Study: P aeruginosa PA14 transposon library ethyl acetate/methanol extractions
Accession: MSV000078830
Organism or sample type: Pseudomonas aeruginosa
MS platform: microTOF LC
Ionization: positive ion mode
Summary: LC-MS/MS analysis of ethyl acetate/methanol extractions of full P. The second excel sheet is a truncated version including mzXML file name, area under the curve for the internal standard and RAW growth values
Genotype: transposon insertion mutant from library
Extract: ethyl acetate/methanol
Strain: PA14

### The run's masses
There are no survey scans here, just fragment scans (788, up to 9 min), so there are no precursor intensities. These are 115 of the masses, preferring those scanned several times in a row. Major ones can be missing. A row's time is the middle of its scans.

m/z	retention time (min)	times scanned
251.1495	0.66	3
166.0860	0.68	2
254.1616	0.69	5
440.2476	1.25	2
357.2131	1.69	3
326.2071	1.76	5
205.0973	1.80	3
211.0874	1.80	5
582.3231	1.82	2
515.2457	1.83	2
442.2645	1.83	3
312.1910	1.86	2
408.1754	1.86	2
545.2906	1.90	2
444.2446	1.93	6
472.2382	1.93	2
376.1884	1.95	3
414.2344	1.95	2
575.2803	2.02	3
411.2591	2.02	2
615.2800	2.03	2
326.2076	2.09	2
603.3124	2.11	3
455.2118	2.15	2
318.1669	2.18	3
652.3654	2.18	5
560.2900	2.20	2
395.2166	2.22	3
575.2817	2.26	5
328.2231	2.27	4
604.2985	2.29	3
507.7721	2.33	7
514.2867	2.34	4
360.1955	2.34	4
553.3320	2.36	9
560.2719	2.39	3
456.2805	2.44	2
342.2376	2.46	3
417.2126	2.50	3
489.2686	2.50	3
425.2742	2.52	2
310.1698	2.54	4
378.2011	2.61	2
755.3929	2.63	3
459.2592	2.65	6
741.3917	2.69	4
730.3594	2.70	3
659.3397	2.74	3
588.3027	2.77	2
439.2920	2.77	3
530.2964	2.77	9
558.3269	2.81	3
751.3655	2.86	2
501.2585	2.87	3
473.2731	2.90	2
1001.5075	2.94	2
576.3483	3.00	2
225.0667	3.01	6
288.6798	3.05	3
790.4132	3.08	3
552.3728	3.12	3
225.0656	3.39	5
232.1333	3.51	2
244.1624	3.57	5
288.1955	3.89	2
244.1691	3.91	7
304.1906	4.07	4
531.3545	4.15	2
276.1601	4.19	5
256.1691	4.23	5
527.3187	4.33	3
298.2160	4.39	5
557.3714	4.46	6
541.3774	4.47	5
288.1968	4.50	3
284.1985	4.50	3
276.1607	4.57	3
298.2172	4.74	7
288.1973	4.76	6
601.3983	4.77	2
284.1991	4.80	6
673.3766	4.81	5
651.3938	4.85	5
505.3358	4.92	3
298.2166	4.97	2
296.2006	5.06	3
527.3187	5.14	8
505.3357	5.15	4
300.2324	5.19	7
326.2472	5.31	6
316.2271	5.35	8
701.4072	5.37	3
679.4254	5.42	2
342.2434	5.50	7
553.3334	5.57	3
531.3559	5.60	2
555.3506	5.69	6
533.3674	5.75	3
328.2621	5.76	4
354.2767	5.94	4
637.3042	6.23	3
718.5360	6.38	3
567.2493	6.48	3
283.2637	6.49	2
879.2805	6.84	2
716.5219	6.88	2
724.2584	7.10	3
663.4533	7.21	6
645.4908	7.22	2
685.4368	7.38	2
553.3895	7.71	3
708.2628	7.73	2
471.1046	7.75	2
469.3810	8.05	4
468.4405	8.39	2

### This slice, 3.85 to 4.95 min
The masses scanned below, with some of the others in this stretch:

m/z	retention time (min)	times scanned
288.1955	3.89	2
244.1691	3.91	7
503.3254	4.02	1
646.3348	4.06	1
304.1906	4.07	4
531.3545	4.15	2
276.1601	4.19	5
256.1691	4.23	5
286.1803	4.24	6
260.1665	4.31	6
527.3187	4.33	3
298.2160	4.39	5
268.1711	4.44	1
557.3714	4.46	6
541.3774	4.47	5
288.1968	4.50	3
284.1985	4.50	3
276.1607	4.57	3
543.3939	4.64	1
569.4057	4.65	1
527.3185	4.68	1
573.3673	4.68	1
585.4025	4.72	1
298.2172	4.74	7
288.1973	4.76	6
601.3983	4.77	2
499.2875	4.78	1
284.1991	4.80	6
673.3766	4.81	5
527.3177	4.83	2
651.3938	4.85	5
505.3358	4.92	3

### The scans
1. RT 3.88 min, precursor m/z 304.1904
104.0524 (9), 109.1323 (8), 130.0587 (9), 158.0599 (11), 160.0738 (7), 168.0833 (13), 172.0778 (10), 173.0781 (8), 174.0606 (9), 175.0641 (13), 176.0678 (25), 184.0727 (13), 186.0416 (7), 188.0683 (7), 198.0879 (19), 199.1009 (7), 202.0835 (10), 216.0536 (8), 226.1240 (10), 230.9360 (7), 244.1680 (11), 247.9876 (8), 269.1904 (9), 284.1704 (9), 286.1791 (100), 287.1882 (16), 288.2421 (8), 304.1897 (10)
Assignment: Tentative composition C18H26NO3+. Confidence 0.76.
Fragment ions: 304.1897 = C18H26NO3+ (precursor); 286.1791 = C18H24NO2+ (H2O lost); 244.1680 = C16H22NO+ (C2H4O2 lost); 226.1240 = C15H16NO+; 160.0738 = C10H10NO+; 158.0599 = C10H8NO+

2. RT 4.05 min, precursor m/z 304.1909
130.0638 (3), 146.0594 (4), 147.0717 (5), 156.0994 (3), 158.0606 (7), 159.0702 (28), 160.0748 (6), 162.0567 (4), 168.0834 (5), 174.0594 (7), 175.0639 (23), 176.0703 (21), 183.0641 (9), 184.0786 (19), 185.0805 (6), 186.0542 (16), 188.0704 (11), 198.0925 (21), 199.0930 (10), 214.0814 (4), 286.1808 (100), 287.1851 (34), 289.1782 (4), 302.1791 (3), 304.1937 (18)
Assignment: Tentative composition C18H26NO3+. Confidence 0.61.
Fragment ions: 304.1937 = C18H26NO3+ (precursor); 286.1808 = C18H24NO2+ (H2O lost); 188.0704 = C11H10NO2+; 176.0703 = C10H10NO2+; 162.0567 = C9H8NO2+; 158.0606 = C10H8NO+; 146.0594 = C9H8NO+

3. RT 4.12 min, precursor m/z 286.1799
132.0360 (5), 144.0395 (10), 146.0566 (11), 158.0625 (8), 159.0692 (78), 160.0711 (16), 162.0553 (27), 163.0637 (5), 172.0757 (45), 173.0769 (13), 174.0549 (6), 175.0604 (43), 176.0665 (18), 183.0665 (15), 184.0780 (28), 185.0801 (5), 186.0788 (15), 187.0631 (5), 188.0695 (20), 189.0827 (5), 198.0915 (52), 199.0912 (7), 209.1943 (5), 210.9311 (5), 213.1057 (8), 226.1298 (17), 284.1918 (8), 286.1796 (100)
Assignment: [M+H]+ of C18H23NO2; best candidate, uncertain: 1-hydroxy-2-(non-1-en-1-yl)quinolin-4-one, CCCCCCCC=Cc1cc(=O)c2ccccc2n1O. Confidence 0.57. Likely class: Quinolines and derivatives.
Fragment ions: 286.1796 = C18H24NO2+ (precursor); 198.0915 = C13H12NO+ (C5H12O lost); 188.0695 = C11H10NO2+ (C7H14 lost); 174.0549 = C10H8NO2+; 172.0757 = C11H10NO+; 162.0553 = C9H8NO2+
Candidates for C18H23NO2 [M+H]+, with the chance of each: 1-hydroxy-2-(non-1-en-1-yl)quinolin-4-one, CCCCCCCC=Cc1cc(=O)c2ccccc2n1O (0.57); CCCCCC=CCc1c(C)c(O)c2ccccc2[n+]1[O-] (0.15); not listed (0.28)

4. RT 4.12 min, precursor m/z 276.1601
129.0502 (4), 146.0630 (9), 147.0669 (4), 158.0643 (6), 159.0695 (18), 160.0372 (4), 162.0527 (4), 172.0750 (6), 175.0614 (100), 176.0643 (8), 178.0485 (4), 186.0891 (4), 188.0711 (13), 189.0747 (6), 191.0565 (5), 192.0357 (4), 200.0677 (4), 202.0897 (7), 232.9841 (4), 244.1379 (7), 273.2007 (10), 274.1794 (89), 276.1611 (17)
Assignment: Likely formula C16H21NO3 ([M+H]+, ion C16H22NO3+). Confidence 0.87. Likely class: Quinolines and derivatives.
Fragment ions: 276.1611 = C16H22NO3+ (precursor); 188.0711 = C11H10NO2+ (C5H12O lost); 172.0750 = C11H10NO+
Candidates, with the chance of each: 2-heptyl-1,3-dihydroxyquinolin-4-one, CCCCCCCc1c(O)c(=O)c2ccccc2n1O as [M+H]+ (0.14); 1-hydroxy-2-(7-hydroxyheptyl)quinolin-1-ium-4-ol, OCCCCCCCc1cc(O)c2ccccc2[n+]1O as [M+H]+ (0.11); 3-hydroxy-2-(7-hydroxyheptyl)-1H-quinolin-4-one, OCCCCCCCc1nc2ccccc2c(O)c1O as [M+H]+ (in silico) (0.11); not listed (0.64)

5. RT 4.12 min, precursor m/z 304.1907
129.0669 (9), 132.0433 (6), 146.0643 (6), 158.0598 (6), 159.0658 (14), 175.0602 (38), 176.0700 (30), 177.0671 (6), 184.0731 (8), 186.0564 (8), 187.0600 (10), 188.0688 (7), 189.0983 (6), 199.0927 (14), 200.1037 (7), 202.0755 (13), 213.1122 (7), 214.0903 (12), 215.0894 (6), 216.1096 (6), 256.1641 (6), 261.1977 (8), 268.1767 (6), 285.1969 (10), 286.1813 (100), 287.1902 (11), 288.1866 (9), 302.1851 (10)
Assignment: Tentative composition C18H26NO3+. Confidence 0.81.
Fragment ions: 286.1813 = C18H24NO2+ (H2O lost); 188.0688 = C11H10NO2+; 176.0700 = C10H10NO2+; 158.0598 = C10H8NO+; 132.0433 = C8H6NO+

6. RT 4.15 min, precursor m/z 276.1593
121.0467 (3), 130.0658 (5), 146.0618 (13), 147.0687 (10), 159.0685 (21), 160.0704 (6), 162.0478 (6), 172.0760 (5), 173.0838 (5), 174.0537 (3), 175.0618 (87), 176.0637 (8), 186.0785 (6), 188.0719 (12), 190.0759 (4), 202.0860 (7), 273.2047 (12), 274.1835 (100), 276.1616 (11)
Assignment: Likely formula C16H21NO3 ([M+H]+, ion C16H22NO3+). This scan alone may not settle the call. Confidence 0.84.
Fragment ions: 276.1616 = C16H22NO3+ (precursor); 202.0860 = C12H12NO2+ (C4H10O lost); 188.0719 = C11H10NO2+ (C5H12O lost); 172.0760 = C11H10NO+; 146.0618 = C9H8NO+; 130.0658 = C9H8N+
Candidates, with the chance of each: 2-heptyl-1,3-dihydroxyquinolin-4-one, CCCCCCCc1c(O)c(=O)c2ccccc2n1O as [M+H]+ (0.13); 1-hydroxy-2-(7-hydroxyheptyl)quinolin-1-ium-4-ol, OCCCCCCCc1cc(O)c2ccccc2[n+]1O as [M+H]+ (0.10); 3-hydroxy-2-(7-hydroxyheptyl)-1H-quinolin-4-one, OCCCCCCCc1nc2ccccc2c(O)c1O as [M+H]+ (in silico) (0.09); not listed (0.68)

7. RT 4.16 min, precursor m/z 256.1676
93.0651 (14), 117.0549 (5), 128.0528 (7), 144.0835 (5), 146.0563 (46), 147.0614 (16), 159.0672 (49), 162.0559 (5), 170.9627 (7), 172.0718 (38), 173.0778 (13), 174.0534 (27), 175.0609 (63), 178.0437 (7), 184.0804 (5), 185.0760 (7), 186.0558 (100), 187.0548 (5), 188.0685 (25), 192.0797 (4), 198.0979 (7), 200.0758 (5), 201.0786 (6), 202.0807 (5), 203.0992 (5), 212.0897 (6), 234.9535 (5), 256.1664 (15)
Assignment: Likely calcium adduct ion: CaC13H28O2+. Confidence 0.89.

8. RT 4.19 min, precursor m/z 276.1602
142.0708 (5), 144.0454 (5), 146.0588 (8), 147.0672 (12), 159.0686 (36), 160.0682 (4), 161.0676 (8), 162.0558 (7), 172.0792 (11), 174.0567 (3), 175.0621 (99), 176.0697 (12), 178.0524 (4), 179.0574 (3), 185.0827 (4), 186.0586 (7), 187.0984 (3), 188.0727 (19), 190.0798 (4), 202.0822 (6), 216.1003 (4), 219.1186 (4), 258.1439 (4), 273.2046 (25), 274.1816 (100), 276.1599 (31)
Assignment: Tentative composition C16H22NO3+. This scan alone may not settle the call. Confidence 0.65.
Fragment ions: 276.1599 = C16H22NO3+ (precursor); 216.1003 = C13H14NO2+ (C3H8O lost); 188.0727 = C11H10NO2+ (C5H12O lost); 176.0697 = C10H10NO2+; 162.0558 = C9H8NO2+; 146.0588 = C9H8NO+; 144.0454 = C9H6NO+
Candidates, with the chance of each: 2-heptyl-1,3-dihydroxyquinolin-4-one, CCCCCCCc1c(O)c(=O)c2ccccc2n1O as [M+H]+ (0.08); 1-hydroxy-2-(7-hydroxyheptyl)quinolin-1-ium-4-ol, OCCCCCCCc1cc(O)c2ccccc2[n+]1O as [M+H]+ (0.06); 3-hydroxy-2-(7-hydroxyheptyl)-1H-quinolin-4-one, OCCCCCCCc1nc2ccccc2c(O)c1O as [M+H]+ (in silico) (0.06); not listed (0.80)

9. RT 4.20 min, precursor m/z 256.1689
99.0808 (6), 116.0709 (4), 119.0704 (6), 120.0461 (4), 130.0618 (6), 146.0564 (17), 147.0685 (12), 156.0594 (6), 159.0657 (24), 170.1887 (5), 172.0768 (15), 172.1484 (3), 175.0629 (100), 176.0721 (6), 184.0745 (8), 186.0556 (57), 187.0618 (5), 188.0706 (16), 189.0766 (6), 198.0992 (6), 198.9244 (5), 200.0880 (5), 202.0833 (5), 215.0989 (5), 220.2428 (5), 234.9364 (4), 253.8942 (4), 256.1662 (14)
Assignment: Tentative composition C17H22NO+. This scan alone may not settle the call. Much of the strong signal is not assigned to this ion.

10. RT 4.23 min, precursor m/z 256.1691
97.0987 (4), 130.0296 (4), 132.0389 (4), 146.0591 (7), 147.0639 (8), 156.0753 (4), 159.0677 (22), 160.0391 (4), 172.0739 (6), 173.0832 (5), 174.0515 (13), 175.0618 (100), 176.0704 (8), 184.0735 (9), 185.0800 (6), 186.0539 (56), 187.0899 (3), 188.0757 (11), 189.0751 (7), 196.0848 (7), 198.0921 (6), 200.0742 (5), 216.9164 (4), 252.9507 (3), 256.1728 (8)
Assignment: Tentative composition C17H22NO+. This scan alone may not settle the call. Much of the strong signal is not assigned to this ion.

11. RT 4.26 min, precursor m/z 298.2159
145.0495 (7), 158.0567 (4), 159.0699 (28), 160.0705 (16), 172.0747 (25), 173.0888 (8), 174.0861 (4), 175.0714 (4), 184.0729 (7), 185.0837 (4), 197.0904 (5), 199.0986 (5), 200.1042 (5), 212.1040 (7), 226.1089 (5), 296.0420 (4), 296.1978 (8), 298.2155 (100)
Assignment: Tentative composition C20H28NO+. This scan alone may not settle the call.

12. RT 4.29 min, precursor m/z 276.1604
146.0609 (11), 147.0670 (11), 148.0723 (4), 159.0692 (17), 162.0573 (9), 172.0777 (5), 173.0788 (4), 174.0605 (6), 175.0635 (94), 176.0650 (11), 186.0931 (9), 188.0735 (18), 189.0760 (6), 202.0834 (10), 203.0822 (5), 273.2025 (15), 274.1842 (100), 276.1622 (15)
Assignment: Likely formula C16H21NO3 ([M+H]+, ion C16H22NO3+).

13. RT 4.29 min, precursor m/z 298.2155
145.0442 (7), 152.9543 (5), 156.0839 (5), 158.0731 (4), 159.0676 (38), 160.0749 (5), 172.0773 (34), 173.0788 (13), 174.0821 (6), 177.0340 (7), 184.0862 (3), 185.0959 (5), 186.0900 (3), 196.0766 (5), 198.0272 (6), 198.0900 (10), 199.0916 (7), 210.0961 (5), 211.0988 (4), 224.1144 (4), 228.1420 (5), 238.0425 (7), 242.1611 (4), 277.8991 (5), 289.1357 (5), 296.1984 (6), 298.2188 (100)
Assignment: Likely formula C20H27NO ([M+H]+, ion C20H28NO+).

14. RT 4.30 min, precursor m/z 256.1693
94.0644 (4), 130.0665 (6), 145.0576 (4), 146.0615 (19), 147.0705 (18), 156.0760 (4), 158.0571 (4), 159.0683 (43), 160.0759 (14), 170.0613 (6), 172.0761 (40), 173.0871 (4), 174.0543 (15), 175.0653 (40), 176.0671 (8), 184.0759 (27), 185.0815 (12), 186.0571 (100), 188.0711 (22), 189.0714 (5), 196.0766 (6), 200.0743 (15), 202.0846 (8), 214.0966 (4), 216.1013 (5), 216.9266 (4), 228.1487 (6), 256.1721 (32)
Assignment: Tentative composition C17H22NO+. Much of the strong signal is not assigned to this ion.

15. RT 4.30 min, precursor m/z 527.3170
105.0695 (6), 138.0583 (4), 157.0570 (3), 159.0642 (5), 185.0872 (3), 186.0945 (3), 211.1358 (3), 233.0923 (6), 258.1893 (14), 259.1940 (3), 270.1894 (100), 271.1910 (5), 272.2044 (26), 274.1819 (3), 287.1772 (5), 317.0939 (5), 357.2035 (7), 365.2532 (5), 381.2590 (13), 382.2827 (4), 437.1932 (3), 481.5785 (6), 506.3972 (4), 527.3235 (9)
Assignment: Tentative composition C26H48NaO9+. This scan alone may not settle the call. Much of the strong signal is not assigned to this ion.

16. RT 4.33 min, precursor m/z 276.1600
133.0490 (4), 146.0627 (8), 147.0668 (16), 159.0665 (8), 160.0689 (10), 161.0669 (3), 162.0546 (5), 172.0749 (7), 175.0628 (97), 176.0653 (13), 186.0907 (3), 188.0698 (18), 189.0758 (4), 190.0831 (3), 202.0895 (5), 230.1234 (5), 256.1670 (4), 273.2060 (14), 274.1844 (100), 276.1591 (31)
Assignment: Likely formula C16H21NO3 ([M+H]+, ion C16H22NO3+). Confidence 0.89.
Fragment ions: 276.1591 = C16H22NO3+ (precursor); 188.0698 = C11H10NO2+ (C5H12O lost); 172.0749 = C11H10NO+; 162.0546 = C9H8NO2+
Candidates, with the chance of each: 2-heptyl-1,3-dihydroxyquinolin-4-one, CCCCCCCc1c(O)c(=O)c2ccccc2n1O as [M+H]+ (0.14); 1-hydroxy-2-(7-hydroxyheptyl)quinolin-1-ium-4-ol, OCCCCCCCc1cc(O)c2ccccc2[n+]1O as [M+H]+ (0.11); 3-hydroxy-2-(7-hydroxyheptyl)-1H-quinolin-4-one, OCCCCCCCc1nc2ccccc2c(O)c1O as [M+H]+ (in silico) (0.11); not listed (0.64)

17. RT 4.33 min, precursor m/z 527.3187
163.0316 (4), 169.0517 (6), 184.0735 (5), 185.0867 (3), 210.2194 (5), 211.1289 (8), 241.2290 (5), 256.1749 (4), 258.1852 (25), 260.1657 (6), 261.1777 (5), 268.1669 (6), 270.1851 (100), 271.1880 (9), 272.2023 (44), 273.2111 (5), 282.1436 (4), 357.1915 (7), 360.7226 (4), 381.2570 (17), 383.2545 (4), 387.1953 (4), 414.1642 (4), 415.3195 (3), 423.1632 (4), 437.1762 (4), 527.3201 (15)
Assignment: Tentatively Rha-C10-C10, CCCCCCCC(CC(=O)O)OC(=O)CC(CCCCCCC)OC1OC(C)C(O)C(O)C1O or a related isomer (C26H48O9, [M+Na]+). Confidence 0.56.
Fragment ions: 527.3201 = C26H48NaO9+ (precursor); 381.2570 = C20H38NaO5+; 211.1289 = C10H20NaO3+

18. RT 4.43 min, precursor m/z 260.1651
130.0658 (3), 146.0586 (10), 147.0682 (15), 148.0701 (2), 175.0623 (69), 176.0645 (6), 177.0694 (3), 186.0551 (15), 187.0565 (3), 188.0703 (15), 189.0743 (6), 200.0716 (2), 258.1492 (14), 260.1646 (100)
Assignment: Likely formula C16H21NO2 ([M+H]+, ion C16H22NO2+). Confidence 0.78.
Fragment ions: 260.1646 = C16H22NO2+ (precursor); 188.0703 = C11H10NO2+ (C5H12 lost); 146.0586 = C9H8NO+; 130.0658 = C9H8N+
Candidates for C16H21NO2 [M+H]+, with the chance of each: 2-heptyl-3-hydroxy-4(1H)-Quinolone, CCCCCCCc1nc2ccccc2c(O)c1O (0.39); not listed (0.61)

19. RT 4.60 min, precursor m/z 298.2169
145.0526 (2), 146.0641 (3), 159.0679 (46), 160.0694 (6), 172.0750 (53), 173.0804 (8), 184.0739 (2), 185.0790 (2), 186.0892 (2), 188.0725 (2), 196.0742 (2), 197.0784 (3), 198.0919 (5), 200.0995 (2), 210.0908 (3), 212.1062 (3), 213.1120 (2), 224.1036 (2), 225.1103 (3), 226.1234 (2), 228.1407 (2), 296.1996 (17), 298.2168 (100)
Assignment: Tentatively CCCCCCCCC=CCc1cc(=O)c2ccccc2[nH]1 or a related isomer (C20H27NO, [M+H]+). Confidence 0.50.
Fragment ions: 298.2168 = C20H28NO+ (precursor); 212.1062 = C14H14NO+ (C6H14 lost); 198.0919 = C13H12NO+; 186.0892 = C12H12NO+; 172.0750 = C11H10NO+

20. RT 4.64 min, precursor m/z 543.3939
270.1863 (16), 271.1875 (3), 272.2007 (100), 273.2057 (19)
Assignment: Tentative composition C36H51N2O2+. Confidence 0.82.
Fragment ions: 272.2007 = C18H26NO+; 270.1863 = C18H24NO+

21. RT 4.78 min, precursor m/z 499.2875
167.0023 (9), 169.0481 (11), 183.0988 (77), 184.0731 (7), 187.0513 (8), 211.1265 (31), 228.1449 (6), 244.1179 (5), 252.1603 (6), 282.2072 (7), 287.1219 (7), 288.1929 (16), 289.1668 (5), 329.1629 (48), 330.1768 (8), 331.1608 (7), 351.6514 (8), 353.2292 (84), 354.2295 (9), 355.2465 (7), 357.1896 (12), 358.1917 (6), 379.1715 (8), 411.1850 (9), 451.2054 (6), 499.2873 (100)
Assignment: Tentatively CCCCCCCC(CC(=O)O)OC(=O)CC(CCCCC)OC1OC(C)C(O)C(O)C1O or a related isomer (C24H44O9, [M+Na]+). Confidence 0.52. Likely class: Fatty Acyls.
Fragment ions: 499.2873 = C24H44NaO9+ (precursor); 353.2292 = C18H34NaO5+; 329.1629 = C16H25O7+; 289.1668 = C14H25O6+; 183.0988 = C8H16NaO3+
Candidates for C24H44O9 [M+Na]+, with the chance of each: CCCCCCCC(CC(=O)O)OC(=O)CC(CCCCC)OC1OC(C)C(O)C(O)C1O (0.14); CCCCCCCC(CC(=O)OC(CCCCC)CC(=O)O)OC1OC(C)C(O)C(O)C1O (in silico) (0.05); not listed (0.81)

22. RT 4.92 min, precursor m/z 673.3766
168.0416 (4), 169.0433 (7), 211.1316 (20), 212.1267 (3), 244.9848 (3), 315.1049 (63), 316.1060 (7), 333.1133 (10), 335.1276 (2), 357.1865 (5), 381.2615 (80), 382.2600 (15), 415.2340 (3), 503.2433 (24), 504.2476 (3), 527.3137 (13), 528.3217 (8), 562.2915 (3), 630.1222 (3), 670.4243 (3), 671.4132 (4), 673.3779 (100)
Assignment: Tentatively Rha-Rha-C10-C10, CCCCCCCC(CC(=O)O)OC(=O)CC(CCCCCCC)OC1OC(C)C(O)C(O)C1OC1OC(C)C(O)C(O)C1O or a related isomer (C32H58O13, [M+Na]+). Confidence 0.65. Likely class: Fatty Acyls.
Fragment ions: 673.3779 = C32H58NaO13+ (precursor); 527.3137 = C26H48NaO9+

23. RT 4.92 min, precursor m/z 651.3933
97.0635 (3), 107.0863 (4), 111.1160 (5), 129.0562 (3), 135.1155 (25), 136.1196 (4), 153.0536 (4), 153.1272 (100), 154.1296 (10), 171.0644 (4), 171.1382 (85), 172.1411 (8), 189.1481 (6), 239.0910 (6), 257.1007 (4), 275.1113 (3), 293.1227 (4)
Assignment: Appears at about the same time as scan 22, and together they fit one molecule, C32H58O13, as [M+Na]+ there and [M+H]+ here. Tentatively Rha-Rha-C10-C10, CCCCCCCC(CC(=O)O)OC(=O)CC(CCCCCCC)OC1OC(C)C(O)C(O)C1OC1OC(C)C(O)C(O)C1O or a related isomer (C32H58O13, [M+H]+). Confidence 0.62. Likely class: Fatty Acyls.
Fragment ions: 257.1007 = C12H17O6+; 239.0910 = C12H15O5+; 189.1481 = C10H21O3+; 171.1382 = C10H19O2+; 153.1272 = C10H17O+; 153.0536 = C8H9O3+; 135.1155 = C10H15+; 111.1160 = C8H15+; 107.0863 = C8H11+

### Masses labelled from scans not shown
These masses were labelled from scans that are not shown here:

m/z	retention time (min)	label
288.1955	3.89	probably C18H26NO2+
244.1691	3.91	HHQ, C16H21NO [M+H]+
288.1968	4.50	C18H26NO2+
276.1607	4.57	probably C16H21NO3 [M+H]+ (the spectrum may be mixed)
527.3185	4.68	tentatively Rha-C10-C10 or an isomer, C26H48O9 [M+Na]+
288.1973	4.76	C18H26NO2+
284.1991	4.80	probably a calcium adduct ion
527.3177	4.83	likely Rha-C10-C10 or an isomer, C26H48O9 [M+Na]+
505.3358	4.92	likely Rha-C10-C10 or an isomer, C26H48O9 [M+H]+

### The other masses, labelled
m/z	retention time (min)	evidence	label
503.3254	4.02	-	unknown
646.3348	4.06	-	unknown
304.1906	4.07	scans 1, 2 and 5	tentatively C18H26NO3+
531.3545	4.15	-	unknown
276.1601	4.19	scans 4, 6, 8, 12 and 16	probably C16H21NO3 [M+H]+
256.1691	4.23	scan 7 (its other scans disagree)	probably a calcium adduct ion
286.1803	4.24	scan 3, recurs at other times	tentatively 1-hydroxy-2-(non-1-en-1-yl)quinolin-4-one, C18H23NO2 [M+H]+ (perhaps background, or a peak's tail)
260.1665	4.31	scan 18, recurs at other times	probably C16H21NO2 [M+H]+ (perhaps background, or a peak's tail)
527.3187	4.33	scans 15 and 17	tentatively Rha-C10-C10 or an isomer, C26H48O9 [M+Na]+
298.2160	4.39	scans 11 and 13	probably C20H27NO [M+H]+
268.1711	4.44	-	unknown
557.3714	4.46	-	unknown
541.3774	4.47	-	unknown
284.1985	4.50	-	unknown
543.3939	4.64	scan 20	tentatively C36H51N2O2+
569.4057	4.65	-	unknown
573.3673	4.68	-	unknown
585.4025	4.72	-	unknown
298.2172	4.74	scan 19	tentatively CCCCCCCCC=CCc1cc(=O)c2ccccc2[nH]1 or an isomer, C20H27NO [M+H]+
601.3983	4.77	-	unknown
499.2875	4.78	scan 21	tentatively CCCCCCCC(CC(=O)O)OC(=O)CC(CCCCC)OC1OC(C)C(O)C(O)C1O or an isomer, C24H44O9 [M+Na]+
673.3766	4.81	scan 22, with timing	probably [M+Na]+ of the molecule that gives 651.3938 (tentatively Rha-Rha-C10-C10 or an isomer)
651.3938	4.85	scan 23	tentatively Rha-Rha-C10-C10 or an isomer, C32H58O13 [M+H]+

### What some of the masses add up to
- At 4.85 min, 2 masses probably come from one molecule, tentatively Rha-Rha-C10-C10 or an isomer (C32H58O13): 651.3938 [M+H]+ and 673.3766 [M+Na]+.